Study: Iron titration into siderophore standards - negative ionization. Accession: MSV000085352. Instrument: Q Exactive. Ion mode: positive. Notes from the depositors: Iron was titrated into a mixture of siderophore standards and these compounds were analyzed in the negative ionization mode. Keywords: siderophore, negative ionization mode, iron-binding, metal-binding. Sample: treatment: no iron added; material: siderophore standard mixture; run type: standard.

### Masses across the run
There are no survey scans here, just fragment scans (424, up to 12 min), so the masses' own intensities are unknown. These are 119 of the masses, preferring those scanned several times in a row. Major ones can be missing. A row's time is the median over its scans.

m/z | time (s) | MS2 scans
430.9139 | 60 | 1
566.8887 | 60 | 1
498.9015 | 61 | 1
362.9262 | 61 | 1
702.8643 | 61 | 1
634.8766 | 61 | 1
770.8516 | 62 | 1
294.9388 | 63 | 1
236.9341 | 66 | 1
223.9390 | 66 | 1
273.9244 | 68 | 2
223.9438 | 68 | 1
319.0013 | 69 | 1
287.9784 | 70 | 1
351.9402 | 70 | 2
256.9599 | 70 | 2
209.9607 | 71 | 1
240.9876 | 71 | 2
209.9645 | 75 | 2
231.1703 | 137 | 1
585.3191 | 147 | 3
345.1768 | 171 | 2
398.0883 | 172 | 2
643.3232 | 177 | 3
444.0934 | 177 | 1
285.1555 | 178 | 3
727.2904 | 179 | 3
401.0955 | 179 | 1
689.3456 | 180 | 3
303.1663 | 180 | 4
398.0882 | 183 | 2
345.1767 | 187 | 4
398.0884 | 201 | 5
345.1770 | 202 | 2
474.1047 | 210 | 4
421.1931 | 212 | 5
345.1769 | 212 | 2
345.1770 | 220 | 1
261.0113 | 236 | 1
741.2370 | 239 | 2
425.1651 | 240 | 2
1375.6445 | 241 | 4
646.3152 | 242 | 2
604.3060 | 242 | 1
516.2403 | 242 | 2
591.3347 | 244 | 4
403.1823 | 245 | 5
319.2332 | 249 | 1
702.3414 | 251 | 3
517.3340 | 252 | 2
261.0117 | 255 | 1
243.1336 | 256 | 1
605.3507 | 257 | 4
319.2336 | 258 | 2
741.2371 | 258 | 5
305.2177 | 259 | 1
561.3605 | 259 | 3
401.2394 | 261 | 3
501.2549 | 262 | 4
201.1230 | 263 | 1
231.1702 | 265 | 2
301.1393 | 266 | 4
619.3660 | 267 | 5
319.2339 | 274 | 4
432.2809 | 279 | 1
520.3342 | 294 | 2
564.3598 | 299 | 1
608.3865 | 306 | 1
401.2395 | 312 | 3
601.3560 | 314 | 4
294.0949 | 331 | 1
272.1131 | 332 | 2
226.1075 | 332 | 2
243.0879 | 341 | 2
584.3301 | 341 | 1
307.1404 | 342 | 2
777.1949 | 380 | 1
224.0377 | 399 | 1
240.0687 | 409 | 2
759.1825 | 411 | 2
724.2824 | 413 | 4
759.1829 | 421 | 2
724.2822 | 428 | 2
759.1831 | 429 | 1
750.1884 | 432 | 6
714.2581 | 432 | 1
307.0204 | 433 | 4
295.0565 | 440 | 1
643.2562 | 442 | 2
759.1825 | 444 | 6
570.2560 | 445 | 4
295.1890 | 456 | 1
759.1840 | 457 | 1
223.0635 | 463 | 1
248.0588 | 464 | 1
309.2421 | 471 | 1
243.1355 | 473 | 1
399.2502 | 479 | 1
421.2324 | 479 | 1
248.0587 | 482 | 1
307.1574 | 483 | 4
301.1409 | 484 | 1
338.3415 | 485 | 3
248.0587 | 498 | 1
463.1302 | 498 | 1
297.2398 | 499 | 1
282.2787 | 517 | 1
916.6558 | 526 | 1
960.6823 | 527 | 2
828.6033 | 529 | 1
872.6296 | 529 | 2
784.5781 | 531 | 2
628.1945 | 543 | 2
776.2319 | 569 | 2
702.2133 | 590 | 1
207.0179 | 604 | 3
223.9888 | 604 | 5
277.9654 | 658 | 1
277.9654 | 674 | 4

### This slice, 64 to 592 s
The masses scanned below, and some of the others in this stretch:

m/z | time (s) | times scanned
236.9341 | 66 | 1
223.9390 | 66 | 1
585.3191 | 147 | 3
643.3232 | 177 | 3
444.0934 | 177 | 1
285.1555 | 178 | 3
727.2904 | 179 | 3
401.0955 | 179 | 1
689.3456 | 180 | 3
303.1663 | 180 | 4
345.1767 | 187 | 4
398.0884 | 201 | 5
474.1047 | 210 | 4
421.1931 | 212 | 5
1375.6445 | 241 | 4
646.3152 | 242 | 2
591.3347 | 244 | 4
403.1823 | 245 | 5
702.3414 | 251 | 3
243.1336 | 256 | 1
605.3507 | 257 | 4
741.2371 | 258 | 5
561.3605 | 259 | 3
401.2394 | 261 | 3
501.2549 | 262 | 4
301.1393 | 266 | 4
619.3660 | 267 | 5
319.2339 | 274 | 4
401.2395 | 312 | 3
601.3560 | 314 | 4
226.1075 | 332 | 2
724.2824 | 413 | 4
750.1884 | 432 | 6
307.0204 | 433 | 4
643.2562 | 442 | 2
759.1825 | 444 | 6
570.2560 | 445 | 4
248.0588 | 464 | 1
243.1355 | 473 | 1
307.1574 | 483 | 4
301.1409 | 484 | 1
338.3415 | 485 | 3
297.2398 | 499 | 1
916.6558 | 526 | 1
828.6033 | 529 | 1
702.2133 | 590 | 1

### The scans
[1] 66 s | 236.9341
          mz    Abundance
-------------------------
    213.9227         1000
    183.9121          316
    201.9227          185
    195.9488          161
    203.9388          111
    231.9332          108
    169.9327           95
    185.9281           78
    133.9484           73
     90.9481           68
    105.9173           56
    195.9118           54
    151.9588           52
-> Reads as inorganic or metal-containing ion. Estimated probability 0.80.

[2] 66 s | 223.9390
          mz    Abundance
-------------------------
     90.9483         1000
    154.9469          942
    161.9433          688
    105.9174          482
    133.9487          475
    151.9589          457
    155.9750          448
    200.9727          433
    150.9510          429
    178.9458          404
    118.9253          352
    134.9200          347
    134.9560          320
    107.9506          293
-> Reads as inorganic or metal-containing ion. Estimated probability 0.65.

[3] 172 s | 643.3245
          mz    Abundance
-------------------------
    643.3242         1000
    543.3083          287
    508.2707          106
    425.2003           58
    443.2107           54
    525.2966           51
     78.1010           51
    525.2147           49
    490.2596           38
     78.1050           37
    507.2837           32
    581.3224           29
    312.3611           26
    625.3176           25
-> Tentative formulas, best first: C31H51N2O10S+ 0.08.

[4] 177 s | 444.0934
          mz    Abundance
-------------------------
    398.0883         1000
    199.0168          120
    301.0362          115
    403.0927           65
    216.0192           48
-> Neutral losses: CH2O2 to 398.0883. Tentative formulas, best first: C19H20ClN3NaO6+ 0.09.

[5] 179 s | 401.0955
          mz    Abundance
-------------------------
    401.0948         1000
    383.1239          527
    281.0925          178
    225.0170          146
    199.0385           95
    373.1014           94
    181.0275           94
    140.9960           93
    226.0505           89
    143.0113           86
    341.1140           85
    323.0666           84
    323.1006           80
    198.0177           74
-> Neutral losses: CO to 373.1014, C8H13NO5 to 198.0177.

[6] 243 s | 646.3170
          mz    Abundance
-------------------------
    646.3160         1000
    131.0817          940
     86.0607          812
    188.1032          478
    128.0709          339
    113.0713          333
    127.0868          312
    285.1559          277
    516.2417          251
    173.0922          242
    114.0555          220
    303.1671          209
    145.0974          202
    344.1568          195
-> Ion formula probably C25H44N9O11+. Estimated probability 0.69.
Assigned peaks:
  646.3160: C25H44N9O11+ (precursor)
  516.2417: C20H34N7O9+
  188.1032: C7H14N3O3+
  173.0922: C7H13N2O3+
  145.0974: C6H13N2O2+
  131.0817: C5H11N2O2+
  128.0709: C6H10NO2+
  127.0868: C6H11N2O+
  114.0555: C5H8NO2+
  113.0713: C5H9N2O+
  86.0607: C4H8NO+

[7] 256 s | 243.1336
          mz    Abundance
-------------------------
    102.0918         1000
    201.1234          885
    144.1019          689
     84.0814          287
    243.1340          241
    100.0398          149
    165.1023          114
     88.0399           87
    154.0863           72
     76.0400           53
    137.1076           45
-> [M+H]+ of C11H18N2O4; best candidate, uncertain: CC(=O)N(O)CCCCCn1c(O)ccc1O. Estimated probability 0.69.
Possible structures for C11H18N2O4 [M+H]+ (probability):
  CC(=O)N(O)CCCCCn1c(O)ccc1O: 0.69
  none of these: 0.31
Assigned peaks:
  243.1340: C11H19N2O4+ (precursor)
  201.1234: C9H17N2O3+
  165.1023: C9H13N2O+
  154.0863: C8H12NO2+
  144.1019: C7H14NO2+
  137.1076: C8H13N2+
  102.0918: C5H12NO+
  100.0398: C4H6NO2+
  88.0399: C3H6NO2+
  84.0814: C5H10N+
  76.0400: C2H6NO2+

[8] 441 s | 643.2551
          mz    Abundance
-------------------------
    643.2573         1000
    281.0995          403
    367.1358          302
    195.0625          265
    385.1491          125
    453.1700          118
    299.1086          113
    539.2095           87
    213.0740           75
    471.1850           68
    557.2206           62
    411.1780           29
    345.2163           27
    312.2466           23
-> [M+Na]+ of C28H44O15, probably CC(O)CC(=O)OC(C)CC(=O)OC(C)CC(=O)OC(C)CC(=O)OC(C)CC(=O)OC(C)CC(=O)OC(C)CC(=O)O. Estimated probability 0.79.
Possible structures for C28H44O15 [M+Na]+ (probability):
  CC(O)CC(=O)OC(C)CC(=O)OC(C)CC(=O)OC(C)CC(=O)OC(C)CC(=O)OC(C)CC(=O)OC(C)CC(=O)O: 0.79
  none of these: 0.21
Assigned peaks:
  643.2573: C28H44NaO15+ (precursor)
  557.2206: C24H38NaO13+
  539.2095: C24H36NaO12+
  367.1358: C16H24NaO8+
  281.0995: C12H18NaO6+
  213.0740: C8H14NaO5+
  195.0625: C8H12NaO4+

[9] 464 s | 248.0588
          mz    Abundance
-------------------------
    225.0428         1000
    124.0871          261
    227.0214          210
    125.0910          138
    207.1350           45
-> Reads as siloxane background ion. Estimated probability 0.95.

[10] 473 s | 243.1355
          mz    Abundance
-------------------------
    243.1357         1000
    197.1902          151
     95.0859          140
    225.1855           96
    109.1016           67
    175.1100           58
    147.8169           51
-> Ion formula probably C14H20NaO2+. A better scan would help confirm this.

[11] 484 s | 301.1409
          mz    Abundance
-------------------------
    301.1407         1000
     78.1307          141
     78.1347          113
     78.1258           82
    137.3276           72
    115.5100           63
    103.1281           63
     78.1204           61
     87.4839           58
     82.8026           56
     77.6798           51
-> Ion formula probably C16H22NaO4+. A better scan would help confirm this.

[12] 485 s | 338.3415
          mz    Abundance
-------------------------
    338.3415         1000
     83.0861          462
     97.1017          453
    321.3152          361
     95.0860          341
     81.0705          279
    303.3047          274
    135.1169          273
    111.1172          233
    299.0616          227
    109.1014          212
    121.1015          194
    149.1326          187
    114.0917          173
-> Ion C22H44NO+, likely [M+H]+ of C22H43NO; structure open. Estimated probability 0.98.
Assigned peaks:
  338.3415: C22H44NO+ (precursor)
  321.3152: C22H41O+
  303.3047: C22H39+
  149.1326: C11H17+
  135.1169: C10H15+
  121.1015: C9H13+
  114.0917: C6H12NO+
  111.1172: C8H15+
  109.1014: C8H13+
  97.1017: C7H13+
  95.0860: C7H11+
  83.0861: C6H11+
  81.0705: C6H9+

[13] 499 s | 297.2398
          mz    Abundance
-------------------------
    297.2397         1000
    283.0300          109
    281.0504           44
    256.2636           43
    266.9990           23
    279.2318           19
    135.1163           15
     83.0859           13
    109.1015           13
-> The ion is C16H34NaO3+. Another ion of the same compound would help confirm this.

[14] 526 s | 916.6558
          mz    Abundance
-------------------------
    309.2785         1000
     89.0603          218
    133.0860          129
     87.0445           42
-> Likely CCCCCCCCC=CCCCCCCCC(=O)OCCOCCOCCOCCOCCOCCOCCOCCOCCOCCOCCOCCOCCOCCO or a close isomer (C46H90O16, [M+NH4]+). Estimated probability 0.75.
Assigned peaks:
  309.2785: C20H37O2+
  133.0860: C6H13O3+
  89.0603: C4H9O2+
  87.0445: C4H7O2+

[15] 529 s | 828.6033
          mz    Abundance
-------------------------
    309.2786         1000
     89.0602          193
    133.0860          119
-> Tentatively CCCCCCCCC=CCCCCCCCC(=O)OCCOCCOCCOCCOCCOCCOCCOCCOCCOCCOCCOCCO or a related isomer (C42H82O14, [M+NH4]+). Estimated probability 0.68.
Assigned peaks:
  309.2786: C20H37O2+
  133.0860: C6H13O3+
  89.0602: C4H9O2+

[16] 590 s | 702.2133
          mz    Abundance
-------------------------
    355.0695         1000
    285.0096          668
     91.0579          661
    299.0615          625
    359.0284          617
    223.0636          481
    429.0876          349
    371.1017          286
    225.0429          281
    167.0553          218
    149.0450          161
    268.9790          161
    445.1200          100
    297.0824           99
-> Reads as siloxane background ion. Estimated probability 0.95.

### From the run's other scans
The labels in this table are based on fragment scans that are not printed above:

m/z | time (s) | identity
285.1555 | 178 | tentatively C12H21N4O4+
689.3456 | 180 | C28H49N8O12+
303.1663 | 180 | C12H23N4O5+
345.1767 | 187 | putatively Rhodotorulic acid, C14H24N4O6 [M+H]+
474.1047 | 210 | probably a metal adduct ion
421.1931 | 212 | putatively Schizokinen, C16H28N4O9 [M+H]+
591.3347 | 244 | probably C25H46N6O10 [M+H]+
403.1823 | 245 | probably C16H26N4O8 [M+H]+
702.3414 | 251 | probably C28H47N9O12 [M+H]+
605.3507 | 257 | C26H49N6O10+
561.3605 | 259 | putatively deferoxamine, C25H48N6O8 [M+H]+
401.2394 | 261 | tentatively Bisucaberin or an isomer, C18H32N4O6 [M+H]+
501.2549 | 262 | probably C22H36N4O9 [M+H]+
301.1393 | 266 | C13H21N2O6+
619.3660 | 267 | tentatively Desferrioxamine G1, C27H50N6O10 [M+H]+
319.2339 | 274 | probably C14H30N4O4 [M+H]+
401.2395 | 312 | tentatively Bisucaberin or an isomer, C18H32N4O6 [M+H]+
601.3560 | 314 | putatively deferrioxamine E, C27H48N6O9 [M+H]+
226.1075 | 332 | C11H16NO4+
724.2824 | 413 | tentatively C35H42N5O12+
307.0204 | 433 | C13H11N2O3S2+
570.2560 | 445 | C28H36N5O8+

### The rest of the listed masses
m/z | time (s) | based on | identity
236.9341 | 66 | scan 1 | probably an inorganic or metal-containing ion
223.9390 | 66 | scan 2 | probably an inorganic or metal-containing ion
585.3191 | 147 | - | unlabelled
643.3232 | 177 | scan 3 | unlabelled
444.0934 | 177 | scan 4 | unlabelled
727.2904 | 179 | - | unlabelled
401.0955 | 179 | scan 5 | unlabelled
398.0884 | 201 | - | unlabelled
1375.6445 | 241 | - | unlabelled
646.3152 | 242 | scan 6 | tentatively C25H44N9O11+
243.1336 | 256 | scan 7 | tentatively CC(=O)N(O)CCCCCn1c(O)ccc1O, C11H18N2O4 [M+H]+
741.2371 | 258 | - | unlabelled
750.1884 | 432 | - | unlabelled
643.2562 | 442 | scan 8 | likely CC(O)CC(=O)OC(C)CC(=O)OC(C)CC(=O)OC(C)CC(=O)OC(C)CC(=O)OC(C)CC(=O)OC(C)CC(=O)O, C28H44O15 [M+Na]+, usually a lab contaminant
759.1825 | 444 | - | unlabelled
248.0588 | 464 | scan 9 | probably a siloxane background ion
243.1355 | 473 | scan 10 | tentatively C14H20NaO2+
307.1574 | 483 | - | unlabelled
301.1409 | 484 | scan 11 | tentatively C16H22NaO4+
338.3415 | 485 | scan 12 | probably C22H43NO [M+H]+
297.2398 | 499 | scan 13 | probably C16H34NaO3+
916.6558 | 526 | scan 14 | likely CCCCCCCCC=CCCCCCCCC(=O)OCCOCCOCCOCCOCCOCCOCCOCCOCCOCCOCCOCCOCCOCCO or an isomer, C46H90O16 [M+NH4]+, usually a lab contaminant
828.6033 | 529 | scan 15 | tentatively CCCCCCCCC=CCCCCCCCC(=O)OCCOCCOCCOCCOCCOCCOCCOCCOCCOCCOCCOCCO or an isomer, C42H82O14 [M+NH4]+, usually a lab contaminant
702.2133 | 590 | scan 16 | probably a siloxane background ion